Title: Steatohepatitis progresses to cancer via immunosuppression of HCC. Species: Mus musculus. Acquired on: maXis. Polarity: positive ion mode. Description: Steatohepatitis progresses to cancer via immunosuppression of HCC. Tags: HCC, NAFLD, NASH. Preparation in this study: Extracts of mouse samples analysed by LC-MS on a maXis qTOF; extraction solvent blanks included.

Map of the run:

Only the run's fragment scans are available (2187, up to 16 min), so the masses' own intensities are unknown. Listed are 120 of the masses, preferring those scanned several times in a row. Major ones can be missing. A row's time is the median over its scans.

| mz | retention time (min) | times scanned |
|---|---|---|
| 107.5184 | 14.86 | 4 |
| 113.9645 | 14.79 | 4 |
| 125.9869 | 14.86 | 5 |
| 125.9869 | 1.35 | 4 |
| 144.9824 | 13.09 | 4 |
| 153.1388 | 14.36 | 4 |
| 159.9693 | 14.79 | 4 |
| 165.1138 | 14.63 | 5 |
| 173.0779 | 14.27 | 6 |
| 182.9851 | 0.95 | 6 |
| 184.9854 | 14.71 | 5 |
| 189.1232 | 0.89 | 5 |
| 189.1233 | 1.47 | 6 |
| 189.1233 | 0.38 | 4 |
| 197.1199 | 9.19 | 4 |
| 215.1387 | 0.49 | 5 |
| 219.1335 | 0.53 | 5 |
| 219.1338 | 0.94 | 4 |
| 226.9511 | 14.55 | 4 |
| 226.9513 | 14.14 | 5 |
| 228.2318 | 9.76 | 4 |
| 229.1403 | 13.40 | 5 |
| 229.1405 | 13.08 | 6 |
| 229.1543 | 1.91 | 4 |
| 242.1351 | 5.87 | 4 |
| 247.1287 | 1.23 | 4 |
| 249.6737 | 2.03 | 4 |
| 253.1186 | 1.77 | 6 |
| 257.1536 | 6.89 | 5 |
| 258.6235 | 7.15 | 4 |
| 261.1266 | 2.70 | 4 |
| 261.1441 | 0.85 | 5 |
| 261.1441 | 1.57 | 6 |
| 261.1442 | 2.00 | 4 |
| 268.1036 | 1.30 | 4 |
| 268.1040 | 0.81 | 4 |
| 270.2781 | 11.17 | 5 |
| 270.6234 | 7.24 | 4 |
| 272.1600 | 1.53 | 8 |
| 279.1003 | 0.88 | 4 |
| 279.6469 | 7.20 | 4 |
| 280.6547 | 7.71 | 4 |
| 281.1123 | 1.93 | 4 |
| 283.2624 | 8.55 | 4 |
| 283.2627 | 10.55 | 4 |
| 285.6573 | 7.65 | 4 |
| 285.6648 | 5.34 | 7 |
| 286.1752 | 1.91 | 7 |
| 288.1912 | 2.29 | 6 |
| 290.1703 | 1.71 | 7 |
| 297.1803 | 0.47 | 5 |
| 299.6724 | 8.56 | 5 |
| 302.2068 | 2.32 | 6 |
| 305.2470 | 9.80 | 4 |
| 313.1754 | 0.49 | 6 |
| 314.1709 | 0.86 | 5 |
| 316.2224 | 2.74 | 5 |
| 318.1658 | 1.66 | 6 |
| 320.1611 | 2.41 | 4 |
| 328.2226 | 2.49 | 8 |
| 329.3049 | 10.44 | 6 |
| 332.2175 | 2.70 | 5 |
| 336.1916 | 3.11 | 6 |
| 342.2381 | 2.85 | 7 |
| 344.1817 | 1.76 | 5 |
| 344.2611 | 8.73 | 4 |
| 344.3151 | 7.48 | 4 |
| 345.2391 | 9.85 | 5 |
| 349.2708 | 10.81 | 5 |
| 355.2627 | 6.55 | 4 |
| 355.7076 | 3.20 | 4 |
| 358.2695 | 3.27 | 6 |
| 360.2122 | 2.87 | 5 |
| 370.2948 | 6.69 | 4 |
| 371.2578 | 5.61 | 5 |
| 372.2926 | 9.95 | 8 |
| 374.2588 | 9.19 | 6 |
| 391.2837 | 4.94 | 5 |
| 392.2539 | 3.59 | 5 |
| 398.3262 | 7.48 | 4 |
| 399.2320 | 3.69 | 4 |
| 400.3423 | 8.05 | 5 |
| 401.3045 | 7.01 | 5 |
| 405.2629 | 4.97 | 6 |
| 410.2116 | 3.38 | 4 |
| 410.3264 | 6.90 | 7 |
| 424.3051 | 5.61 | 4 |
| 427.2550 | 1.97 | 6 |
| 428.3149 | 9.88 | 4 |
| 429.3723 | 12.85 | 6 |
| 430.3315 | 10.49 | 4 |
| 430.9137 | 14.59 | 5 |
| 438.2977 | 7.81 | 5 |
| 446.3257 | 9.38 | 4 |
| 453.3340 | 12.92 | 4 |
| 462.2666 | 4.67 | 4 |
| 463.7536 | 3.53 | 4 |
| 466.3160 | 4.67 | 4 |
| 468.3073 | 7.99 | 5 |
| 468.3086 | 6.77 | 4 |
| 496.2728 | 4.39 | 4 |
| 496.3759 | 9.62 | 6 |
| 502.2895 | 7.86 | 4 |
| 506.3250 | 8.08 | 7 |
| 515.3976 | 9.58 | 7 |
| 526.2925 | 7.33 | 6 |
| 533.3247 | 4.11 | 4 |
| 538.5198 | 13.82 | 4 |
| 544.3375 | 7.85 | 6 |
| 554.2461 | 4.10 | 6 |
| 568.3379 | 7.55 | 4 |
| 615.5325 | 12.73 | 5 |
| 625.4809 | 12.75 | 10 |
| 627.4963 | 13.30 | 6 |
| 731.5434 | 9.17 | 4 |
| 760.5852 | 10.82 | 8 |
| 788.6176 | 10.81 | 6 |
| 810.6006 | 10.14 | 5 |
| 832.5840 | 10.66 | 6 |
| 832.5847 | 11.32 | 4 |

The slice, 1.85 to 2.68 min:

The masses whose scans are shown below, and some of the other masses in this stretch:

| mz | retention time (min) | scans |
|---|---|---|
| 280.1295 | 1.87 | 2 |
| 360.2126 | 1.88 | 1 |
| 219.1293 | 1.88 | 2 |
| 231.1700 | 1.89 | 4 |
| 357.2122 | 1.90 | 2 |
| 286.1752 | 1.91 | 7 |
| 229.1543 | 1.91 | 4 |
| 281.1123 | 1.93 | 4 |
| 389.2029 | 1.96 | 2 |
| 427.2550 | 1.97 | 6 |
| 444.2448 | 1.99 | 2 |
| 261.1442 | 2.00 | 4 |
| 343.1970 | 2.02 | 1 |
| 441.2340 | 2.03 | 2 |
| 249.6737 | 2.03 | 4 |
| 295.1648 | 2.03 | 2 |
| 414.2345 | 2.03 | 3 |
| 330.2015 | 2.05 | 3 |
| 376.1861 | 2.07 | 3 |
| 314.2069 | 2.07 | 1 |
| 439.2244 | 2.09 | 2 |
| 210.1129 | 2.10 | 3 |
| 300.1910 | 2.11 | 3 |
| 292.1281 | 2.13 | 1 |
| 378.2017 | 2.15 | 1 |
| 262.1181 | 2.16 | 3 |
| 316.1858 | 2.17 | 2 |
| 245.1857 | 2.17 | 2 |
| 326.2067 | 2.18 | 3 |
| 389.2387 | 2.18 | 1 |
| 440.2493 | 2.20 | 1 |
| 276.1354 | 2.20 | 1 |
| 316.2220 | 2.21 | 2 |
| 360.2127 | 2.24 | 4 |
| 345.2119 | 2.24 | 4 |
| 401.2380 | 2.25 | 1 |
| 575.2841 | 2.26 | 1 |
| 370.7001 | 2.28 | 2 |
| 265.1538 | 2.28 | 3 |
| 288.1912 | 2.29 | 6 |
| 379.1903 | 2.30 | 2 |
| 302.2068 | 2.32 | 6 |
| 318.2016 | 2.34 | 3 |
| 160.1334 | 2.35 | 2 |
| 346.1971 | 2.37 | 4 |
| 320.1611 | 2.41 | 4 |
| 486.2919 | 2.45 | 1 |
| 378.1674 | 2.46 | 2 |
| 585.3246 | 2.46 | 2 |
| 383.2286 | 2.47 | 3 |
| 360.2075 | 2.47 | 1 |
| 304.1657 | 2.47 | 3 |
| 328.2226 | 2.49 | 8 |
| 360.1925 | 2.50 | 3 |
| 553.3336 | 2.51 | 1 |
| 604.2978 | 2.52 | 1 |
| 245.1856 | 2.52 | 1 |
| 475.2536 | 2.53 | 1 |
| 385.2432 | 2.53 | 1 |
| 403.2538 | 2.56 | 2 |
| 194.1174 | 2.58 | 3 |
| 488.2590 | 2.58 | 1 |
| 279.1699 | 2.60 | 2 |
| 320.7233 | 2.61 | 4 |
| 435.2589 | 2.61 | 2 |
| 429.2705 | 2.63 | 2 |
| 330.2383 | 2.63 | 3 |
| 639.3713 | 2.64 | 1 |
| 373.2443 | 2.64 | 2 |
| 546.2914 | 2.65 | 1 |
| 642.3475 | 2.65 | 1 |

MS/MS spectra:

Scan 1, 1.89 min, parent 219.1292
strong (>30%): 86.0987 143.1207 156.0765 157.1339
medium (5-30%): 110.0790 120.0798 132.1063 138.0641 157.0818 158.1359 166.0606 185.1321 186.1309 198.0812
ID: Low-mass fragments fit 157.1339 C8H17N2O+.

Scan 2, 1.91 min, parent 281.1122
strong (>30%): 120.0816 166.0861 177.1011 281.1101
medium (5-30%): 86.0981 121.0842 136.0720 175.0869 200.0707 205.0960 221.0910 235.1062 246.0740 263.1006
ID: Losses from the precursor: CH2O2 to 235.1062, C2H4O2 to 221.0910. Low-mass fragments fit 120.0816 C8H10N+. Often a marker: 120.0816 (phenylalanine immonium); isomers are possible.

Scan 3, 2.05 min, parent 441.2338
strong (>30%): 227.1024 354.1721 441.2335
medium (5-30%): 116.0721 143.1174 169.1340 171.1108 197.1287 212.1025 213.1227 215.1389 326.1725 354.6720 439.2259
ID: Ion C20H33N4O7+, likely [M+H]+ of C20H32N4O7; structure open. This scan alone may not settle the call. Confidence 0.92.
Structure candidates for C20H32N4O7 [M+H]+, most likely first: CC(C)C(NC(=O)C1CCCN1)C(=O)NC(CCC(=O)O)C(=O)N1CCCC1C(=O)O (in silico) (13%) | none of these (87%)

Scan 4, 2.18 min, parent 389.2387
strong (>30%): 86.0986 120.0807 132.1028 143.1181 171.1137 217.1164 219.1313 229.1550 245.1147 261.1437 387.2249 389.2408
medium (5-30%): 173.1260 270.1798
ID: Peaks explained: 171.1137 C8H15N2O2+, 132.1028 C6H14NO2+. Tentative composition C17H33N4O6+.

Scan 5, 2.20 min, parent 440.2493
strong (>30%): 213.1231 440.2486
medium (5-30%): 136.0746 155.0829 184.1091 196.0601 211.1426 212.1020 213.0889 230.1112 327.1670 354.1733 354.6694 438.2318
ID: Ion C20H34N5O6+, likely [M+H]+ of C20H33N5O6; structure open. This scan alone may not settle the call. Confidence 0.78.

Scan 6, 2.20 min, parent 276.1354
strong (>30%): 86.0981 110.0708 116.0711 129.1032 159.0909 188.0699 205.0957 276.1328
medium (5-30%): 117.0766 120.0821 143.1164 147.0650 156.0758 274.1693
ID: Low-mass fragments fit 116.0711 C5H10NO2+, 110.0708 C5H8N3+. Often a marker: 110.0708 (histidine immonium); isomers are possible.

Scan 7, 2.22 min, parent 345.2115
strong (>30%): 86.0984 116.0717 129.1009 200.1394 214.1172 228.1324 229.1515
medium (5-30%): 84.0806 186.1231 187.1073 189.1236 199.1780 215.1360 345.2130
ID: Ion C15H29N4O5+, likely [M+H]+ of C15H28N4O5; structure open.

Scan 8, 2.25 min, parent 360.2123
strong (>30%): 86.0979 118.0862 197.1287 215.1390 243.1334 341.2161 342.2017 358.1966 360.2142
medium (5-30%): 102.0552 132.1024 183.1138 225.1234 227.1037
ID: Losses from the precursor: H2O to 342.2017. Peaks explained: 342.2017 C16H28N3O5+, 243.1334 C11H19N2O4+, 215.1390 C10H19N2O3+, 197.1287 C10H17N2O2+, 132.1024 C6H14NO2+, 118.0862 C5H12NO2+. Ion C16H30N3O6+, likely [M+H]+ of C16H29N3O6; structure open. Confidence 0.97.
Structure candidates for C16H29N3O6 [M+H]+, most likely first: Glu-Leu-Val, CC(C)CC(NC(=O)C(N)CCC(=O)O)C(=O)NC(C(=O)O)C(C)C (7%) | Glu-Ile-Val, CCC(C)C(NC(=O)C(N)CCC(=O)O)C(=O)NC(C(=O)O)C(C)C (6%) | none of these (87%)

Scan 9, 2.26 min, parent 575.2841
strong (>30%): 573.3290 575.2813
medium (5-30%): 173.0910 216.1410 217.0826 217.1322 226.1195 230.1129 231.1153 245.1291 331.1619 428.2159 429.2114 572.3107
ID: Tentative composition C27H39N6O8+. This spectrum alone may not be enough to confirm it. Confidence 0.53.
Structure candidates for C27H38N6O8 [M+H]+, most likely first: NC(=O)CCC(NC(=O)C1CCCN1C(=O)C1CCCN1C(=O)C(N)Cc1ccccc1)C(=O)NC(CO)C(=O)O (33%) | none of these (67%)

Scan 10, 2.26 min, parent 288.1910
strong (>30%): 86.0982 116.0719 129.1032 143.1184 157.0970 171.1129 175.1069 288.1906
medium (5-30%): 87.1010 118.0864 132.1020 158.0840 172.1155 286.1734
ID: Ion C13H26N3O4+, likely [M+H]+ of C13H25N3O4; structure open. This scan alone may not settle the call. Confidence 0.75.
Structure candidates for C13H25N3O4 [M+H]+, most likely first: Ile-Gly-Val, CCC(C)C(N)C(=O)NCC(=O)NC(C(=O)O)C(C)C (10%) | Gly-Ile-Val, CCC(C)C(NC(=O)CN)C(=O)NC(C(=O)O)C(C)C (6%) | Gly-Leu-Val, CC(C)CC(NC(=O)CN)C(=O)NC(C(=O)O)C(C)C (4%) | Leu-Gly-Val, CC(C)CC(N)C(=O)NCC(=O)NC(C(=O)O)C(C)C (4%) | none of these (76%)

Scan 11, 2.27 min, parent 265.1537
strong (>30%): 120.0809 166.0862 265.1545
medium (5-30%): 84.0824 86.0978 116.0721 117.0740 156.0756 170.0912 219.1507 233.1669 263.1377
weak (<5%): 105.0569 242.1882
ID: Assigned ions: 166.0862 C9H12NO2+, 120.0809 C8H10N+. Ion C14H21N2O3+, likely [M+H]+ of C14H20N2O3; structure open.

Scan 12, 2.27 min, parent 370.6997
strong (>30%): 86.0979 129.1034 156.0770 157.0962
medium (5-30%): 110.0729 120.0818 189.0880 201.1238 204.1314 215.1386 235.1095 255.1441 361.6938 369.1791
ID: Low-mass fragments fit 156.0770 C6H10N3O2+.

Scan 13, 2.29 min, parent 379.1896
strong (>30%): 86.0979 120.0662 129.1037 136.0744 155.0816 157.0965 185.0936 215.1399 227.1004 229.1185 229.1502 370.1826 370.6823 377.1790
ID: Low-mass fragments fit 155.0816 C7H11N2O2+, 120.0662 C4H10NO3+.

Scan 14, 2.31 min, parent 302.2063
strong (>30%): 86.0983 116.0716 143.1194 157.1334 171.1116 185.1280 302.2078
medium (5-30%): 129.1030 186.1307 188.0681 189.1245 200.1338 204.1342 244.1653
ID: Ion C14H28N3O4+, likely [M+H]+ of C14H27N3O4; structure open. This scan alone may not settle the call. Confidence 0.91.

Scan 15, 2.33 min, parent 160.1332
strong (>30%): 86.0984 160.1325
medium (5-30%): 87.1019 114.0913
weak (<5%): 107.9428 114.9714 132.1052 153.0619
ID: Composition C8H18NO2+; not identified further. This scan alone may not settle the call. Some main peaks are unassigned, so the spectrum may be mixed.

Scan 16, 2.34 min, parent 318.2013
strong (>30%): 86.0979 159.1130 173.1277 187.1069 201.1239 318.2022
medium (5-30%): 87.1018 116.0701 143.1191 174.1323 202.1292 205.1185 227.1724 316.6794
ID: Tentative composition C14H28N3O5+. This scan alone may not settle the call. Confidence 0.88.
Structure candidates for C14H27N3O5 [M+H]+, most likely first: Leu-Ser-Val, CC(C)CC(N)C(=O)NC(CO)C(=O)NC(C(=O)O)C(C)C (11%) | Ser-Val-Ile, CCC(C)C(NC(=O)C(NC(=O)C(N)CO)C(C)C)C(=O)O (9%) | Ile-Ser-Val, CCC(C)C(N)C(=O)NC(CO)C(=O)NC(C(=O)O)C(C)C (6%) | Ser-Ile-Val, CCC(C)C(NC(=O)C(N)CO)C(=O)NC(C(=O)O)C(C)C (6%) | Val-Ser-Ile, CCC(C)C(NC(=O)C(CO)NC(=O)C(N)C(C)C)C(=O)O (5%) | none of these (63%)

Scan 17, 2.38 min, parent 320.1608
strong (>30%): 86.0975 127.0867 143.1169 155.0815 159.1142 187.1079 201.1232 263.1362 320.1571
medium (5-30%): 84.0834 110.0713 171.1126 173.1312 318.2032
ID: Low-mass fragments fit 155.0815 C7H11N2O2+, 127.0867 C6H11N2O+, 110.0713 C5H8N3+. Often a marker: 110.0713 (histidine immonium); isomers are possible.

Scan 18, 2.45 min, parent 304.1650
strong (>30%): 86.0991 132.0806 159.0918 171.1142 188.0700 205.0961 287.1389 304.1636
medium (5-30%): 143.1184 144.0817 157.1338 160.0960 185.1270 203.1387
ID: Losses from the precursor: NH3 to 287.1389. Candidate ion formulas, none certain: C16H22N3O3+, score 0.90. If right, neutral C16H21N3O3, [M+H]+. Under C16H22N3O3+: assigned ions: 287.1389 C16H19N2O3+, 188.0700 C11H10NO2+, 159.0918 C10H11N2+, 132.0806 C9H10N+.

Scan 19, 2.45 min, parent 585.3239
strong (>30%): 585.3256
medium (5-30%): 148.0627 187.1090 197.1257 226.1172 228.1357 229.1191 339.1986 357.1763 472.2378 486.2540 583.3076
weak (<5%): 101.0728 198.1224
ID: Fragment formulas: 357.1763 C15H25N4O6+, 339.1986 C11H27N6O6+. Tentative composition C26H45N6O9+. Confidence 0.53.
Structure candidates for C26H44N6O9 [M+H]+, most likely first: CC(C)CC(NC(=O)C(CCC(N)=O)NC(=O)C1CCCN1C(=O)C(N)C(C)C)C(=O)NC(CCC(=O)O)C(=O)O (8%) | CC(C)CC(N)C(=O)N1CCCC1C(=O)NC(CCC(N)=O)C(=O)NC(CCC(=O)O)C(=O)NC(C(=O)O)C(C)C (in silico) (5%) | none of these (87%)

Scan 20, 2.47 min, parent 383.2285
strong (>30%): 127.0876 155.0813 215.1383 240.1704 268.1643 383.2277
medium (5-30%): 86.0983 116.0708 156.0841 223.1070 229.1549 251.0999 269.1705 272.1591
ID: Ion C18H31N4O5+, likely [M+H]+ of C18H30N4O5; structure open. This scan alone may not settle the call. Confidence 0.76.
Structure candidates for C18H30N4O5 [M+H]+, most likely first: CCC(C)C(NC(=O)C1CCCN1C(=O)CN)C(=O)N1CCCC1C(=O)O (14%) | CC(C)CC(NC(=O)C1CCCN1C(=O)CN)C(=O)N1CCCC1C(=O)O (in silico) (3%) | none of these (83%)

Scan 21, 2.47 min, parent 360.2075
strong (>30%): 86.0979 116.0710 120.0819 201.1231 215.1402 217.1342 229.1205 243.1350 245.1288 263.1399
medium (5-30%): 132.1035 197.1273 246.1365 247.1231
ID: Low-mass fragments fit 116.0710 C5H10NO2+.

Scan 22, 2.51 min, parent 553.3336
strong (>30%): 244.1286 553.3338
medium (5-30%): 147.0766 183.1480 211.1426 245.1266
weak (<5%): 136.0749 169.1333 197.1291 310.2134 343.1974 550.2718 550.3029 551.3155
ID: Tentatively CC(C)CC(N)C(=O)N1CCCC1C(=O)NC(C(=O)N1CCCC1C(=O)NC(CCC(N)=O)C(=O)O)C(C)C or a related isomer (C26H44N6O7, [M+H]+). Confidence 0.52.

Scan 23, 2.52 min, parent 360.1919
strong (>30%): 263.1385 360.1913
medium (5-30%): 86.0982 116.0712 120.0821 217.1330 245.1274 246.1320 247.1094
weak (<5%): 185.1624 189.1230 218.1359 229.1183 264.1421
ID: Ion C19H26N3O4+, likely [M+H]+ of C19H25N3O4; structure open. Confidence 0.90. Likely class: Polypeptides. This scan alone may not settle the call.
Structure candidates for C19H25N3O4 [M+H]+, most likely first: Pro-Phe-Pro, O=C(NC(Cc1ccccc1)C(=O)N1CCCC1C(=O)O)C1CCCN1 (36%) | none of these (64%)

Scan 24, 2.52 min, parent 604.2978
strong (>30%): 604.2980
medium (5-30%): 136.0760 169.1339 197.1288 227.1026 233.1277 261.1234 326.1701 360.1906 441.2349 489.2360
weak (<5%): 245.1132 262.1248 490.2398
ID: Assigned product ions: 326.1701 C15H24N3O5+, 261.1234 C14H17N2O3+, 136.0760 C8H10NO+. [M+H]+ of C29H41N5O9; probably beta-casochemotide-1, CC(C)C(NC(=O)C1CCCN1C(=O)C(N)Cc1ccc(O)cc1)C(=O)NC(CCC(=O)O)C(=O)N1CCCC1C(=O)O or a near isomer. Confidence 0.73. Likely class: Polypeptides.

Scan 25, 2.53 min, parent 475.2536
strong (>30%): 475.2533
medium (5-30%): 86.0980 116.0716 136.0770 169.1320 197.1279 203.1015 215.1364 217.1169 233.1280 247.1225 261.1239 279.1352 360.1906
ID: Tentative composition C24H35N4O6+. This scan alone may not settle the call.

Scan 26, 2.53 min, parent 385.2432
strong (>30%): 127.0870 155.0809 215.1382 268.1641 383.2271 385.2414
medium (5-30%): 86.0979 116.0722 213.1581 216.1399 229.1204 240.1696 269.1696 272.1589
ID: Low-mass fragments fit 127.0870 C6H11N2O+.

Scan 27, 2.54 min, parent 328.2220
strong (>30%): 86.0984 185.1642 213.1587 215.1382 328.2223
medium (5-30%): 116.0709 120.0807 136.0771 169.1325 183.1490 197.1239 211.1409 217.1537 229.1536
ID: Composition C16H30N3O4+; not identified further. This scan alone may not settle the call.

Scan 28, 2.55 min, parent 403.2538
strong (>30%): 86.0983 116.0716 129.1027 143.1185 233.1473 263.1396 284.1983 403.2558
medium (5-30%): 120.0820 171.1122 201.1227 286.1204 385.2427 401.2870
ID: Losses from the precursor: H2O to 385.2427. Tentative composition C18H35N4O6+. This scan alone may not settle the call.

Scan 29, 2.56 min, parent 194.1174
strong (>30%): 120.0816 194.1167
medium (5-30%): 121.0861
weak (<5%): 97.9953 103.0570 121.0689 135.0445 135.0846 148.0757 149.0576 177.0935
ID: Ion C11H16NO2+, likely [M+H]+ of C11H15NO2; structure open. This scan alone may not settle the call. Confidence 0.86.

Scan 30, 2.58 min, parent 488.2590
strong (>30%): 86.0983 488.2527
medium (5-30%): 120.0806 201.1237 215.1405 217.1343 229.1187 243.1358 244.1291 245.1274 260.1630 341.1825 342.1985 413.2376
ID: Low-mass fragments fit 120.0806 C8H10N+. Often a marker: 120.0806 (phenylalanine immonium); isomers are possible.

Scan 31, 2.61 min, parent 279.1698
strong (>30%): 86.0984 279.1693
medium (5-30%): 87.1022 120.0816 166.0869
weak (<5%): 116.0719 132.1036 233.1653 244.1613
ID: Composition C15H23N2O3+; not identified further. This scan alone may not settle the call. Some main peaks are unassigned, so the spectrum may be mixed.

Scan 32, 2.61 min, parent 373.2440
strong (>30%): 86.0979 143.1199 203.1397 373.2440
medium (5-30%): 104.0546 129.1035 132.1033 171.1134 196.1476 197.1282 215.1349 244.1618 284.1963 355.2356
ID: Tentative composition C17H33N4O5+.

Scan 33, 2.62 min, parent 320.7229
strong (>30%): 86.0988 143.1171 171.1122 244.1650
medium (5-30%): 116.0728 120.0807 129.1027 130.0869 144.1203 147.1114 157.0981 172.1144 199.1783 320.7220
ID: Low-mass fragments fit 120.0807 C8H10N+. Often a marker: 120.0807 (phenylalanine immonium); isomers are possible.

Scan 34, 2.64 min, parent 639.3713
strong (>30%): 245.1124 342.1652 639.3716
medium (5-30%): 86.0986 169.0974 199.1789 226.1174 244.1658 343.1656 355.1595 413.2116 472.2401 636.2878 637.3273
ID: Ion C30H51N6O9+, likely [M+H]+ of C30H50N6O9; structure open. Confidence 0.84. Likely class: Polypeptides. This scan alone may not settle the call.

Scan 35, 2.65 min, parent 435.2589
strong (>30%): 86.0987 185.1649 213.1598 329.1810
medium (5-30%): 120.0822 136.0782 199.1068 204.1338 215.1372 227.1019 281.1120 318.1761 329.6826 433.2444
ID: Tentative composition C22H35N4O5+. This scan alone may not settle the call. Confidence 0.78.

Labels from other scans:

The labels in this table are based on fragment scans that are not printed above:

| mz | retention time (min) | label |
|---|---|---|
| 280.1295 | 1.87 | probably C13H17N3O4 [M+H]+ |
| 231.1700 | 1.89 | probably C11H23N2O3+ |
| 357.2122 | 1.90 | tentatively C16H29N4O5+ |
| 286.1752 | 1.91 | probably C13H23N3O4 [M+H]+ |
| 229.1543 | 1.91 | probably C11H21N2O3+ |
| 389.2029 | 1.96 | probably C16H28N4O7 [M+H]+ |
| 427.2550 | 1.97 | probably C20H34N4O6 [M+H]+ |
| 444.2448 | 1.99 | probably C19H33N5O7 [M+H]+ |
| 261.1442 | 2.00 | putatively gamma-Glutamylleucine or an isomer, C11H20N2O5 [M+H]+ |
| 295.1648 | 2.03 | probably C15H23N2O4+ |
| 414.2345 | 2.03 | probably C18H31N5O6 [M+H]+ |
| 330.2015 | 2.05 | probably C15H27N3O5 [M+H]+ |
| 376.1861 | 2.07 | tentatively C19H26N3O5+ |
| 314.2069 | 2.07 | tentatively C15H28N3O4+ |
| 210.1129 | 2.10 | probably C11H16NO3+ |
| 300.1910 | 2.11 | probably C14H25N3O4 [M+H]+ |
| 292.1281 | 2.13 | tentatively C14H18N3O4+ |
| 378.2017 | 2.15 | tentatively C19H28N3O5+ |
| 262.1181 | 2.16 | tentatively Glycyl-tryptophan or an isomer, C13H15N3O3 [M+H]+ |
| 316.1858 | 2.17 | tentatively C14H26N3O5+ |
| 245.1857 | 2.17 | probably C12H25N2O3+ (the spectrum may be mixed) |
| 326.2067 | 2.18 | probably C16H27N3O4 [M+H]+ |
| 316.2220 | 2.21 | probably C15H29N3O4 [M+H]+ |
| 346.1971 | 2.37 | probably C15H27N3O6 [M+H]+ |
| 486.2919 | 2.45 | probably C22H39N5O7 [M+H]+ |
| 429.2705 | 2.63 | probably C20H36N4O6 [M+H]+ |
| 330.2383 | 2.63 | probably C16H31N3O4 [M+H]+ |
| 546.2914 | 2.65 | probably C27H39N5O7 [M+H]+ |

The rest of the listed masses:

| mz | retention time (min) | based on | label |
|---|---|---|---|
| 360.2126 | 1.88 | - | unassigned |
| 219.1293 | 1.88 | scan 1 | unassigned |
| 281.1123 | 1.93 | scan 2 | unassigned |
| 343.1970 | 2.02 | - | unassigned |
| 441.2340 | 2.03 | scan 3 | probably C20H32N4O7 [M+H]+ |
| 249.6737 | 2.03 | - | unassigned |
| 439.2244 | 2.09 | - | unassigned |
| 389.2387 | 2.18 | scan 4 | tentatively C17H33N4O6+ |
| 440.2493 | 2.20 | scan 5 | probably C20H33N5O6 [M+H]+ |
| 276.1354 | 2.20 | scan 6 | unassigned |
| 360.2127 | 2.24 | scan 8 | probably C16H29N3O6 [M+H]+ |
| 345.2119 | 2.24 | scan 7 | probably C15H28N4O5 [M+H]+ |
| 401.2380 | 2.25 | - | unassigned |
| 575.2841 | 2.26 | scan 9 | tentatively C27H39N6O8+ |
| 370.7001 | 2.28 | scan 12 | unassigned |
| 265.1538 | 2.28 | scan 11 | probably C14H20N2O3 [M+H]+ |
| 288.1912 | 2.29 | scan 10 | probably C13H25N3O4 [M+H]+ |
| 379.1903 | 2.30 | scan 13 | unassigned |
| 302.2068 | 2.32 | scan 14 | probably C14H27N3O4 [M+H]+ |
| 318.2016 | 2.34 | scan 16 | tentatively C14H28N3O5+ |
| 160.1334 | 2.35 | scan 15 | probably C8H18NO2+ (the spectrum may be mixed) |
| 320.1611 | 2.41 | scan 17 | unassigned |
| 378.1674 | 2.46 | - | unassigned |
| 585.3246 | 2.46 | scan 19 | tentatively C26H45N6O9+ |
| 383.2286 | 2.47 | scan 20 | probably C18H30N4O5 [M+H]+ |
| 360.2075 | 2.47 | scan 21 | unassigned |
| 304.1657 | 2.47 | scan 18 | unassigned |
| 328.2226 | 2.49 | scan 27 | probably C16H30N3O4+ |
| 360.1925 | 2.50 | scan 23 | probably C19H25N3O4 [M+H]+ |
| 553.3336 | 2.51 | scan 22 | tentatively CC(C)CC(N)C(=O)N1CCCC1C(=O)NC(C(=O)N1CCCC1C(=O)NC(CCC(N)=O)C(=O)O)C(C)C or an isomer, C26H44N6O7 [M+H]+ |
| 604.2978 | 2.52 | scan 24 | likely beta-casochemotide-1 or an isomer, C29H41N5O9 [M+H]+ |
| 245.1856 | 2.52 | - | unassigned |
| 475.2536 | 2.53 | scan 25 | tentatively C24H35N4O6+ |
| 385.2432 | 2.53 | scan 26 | unassigned |
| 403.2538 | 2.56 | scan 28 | tentatively C18H35N4O6+ |
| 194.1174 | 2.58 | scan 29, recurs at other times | probably C11H15NO2 [M+H]+ (perhaps background, or a peak's tail) |
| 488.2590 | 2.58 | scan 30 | unassigned |
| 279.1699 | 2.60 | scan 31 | probably C15H23N2O3+ (the spectrum may be mixed) |
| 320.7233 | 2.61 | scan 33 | unassigned |
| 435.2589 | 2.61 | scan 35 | tentatively C22H35N4O5+ |
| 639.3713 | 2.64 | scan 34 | probably C30H50N6O9 [M+H]+ |
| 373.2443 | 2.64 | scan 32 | tentatively C17H33N4O5+ |
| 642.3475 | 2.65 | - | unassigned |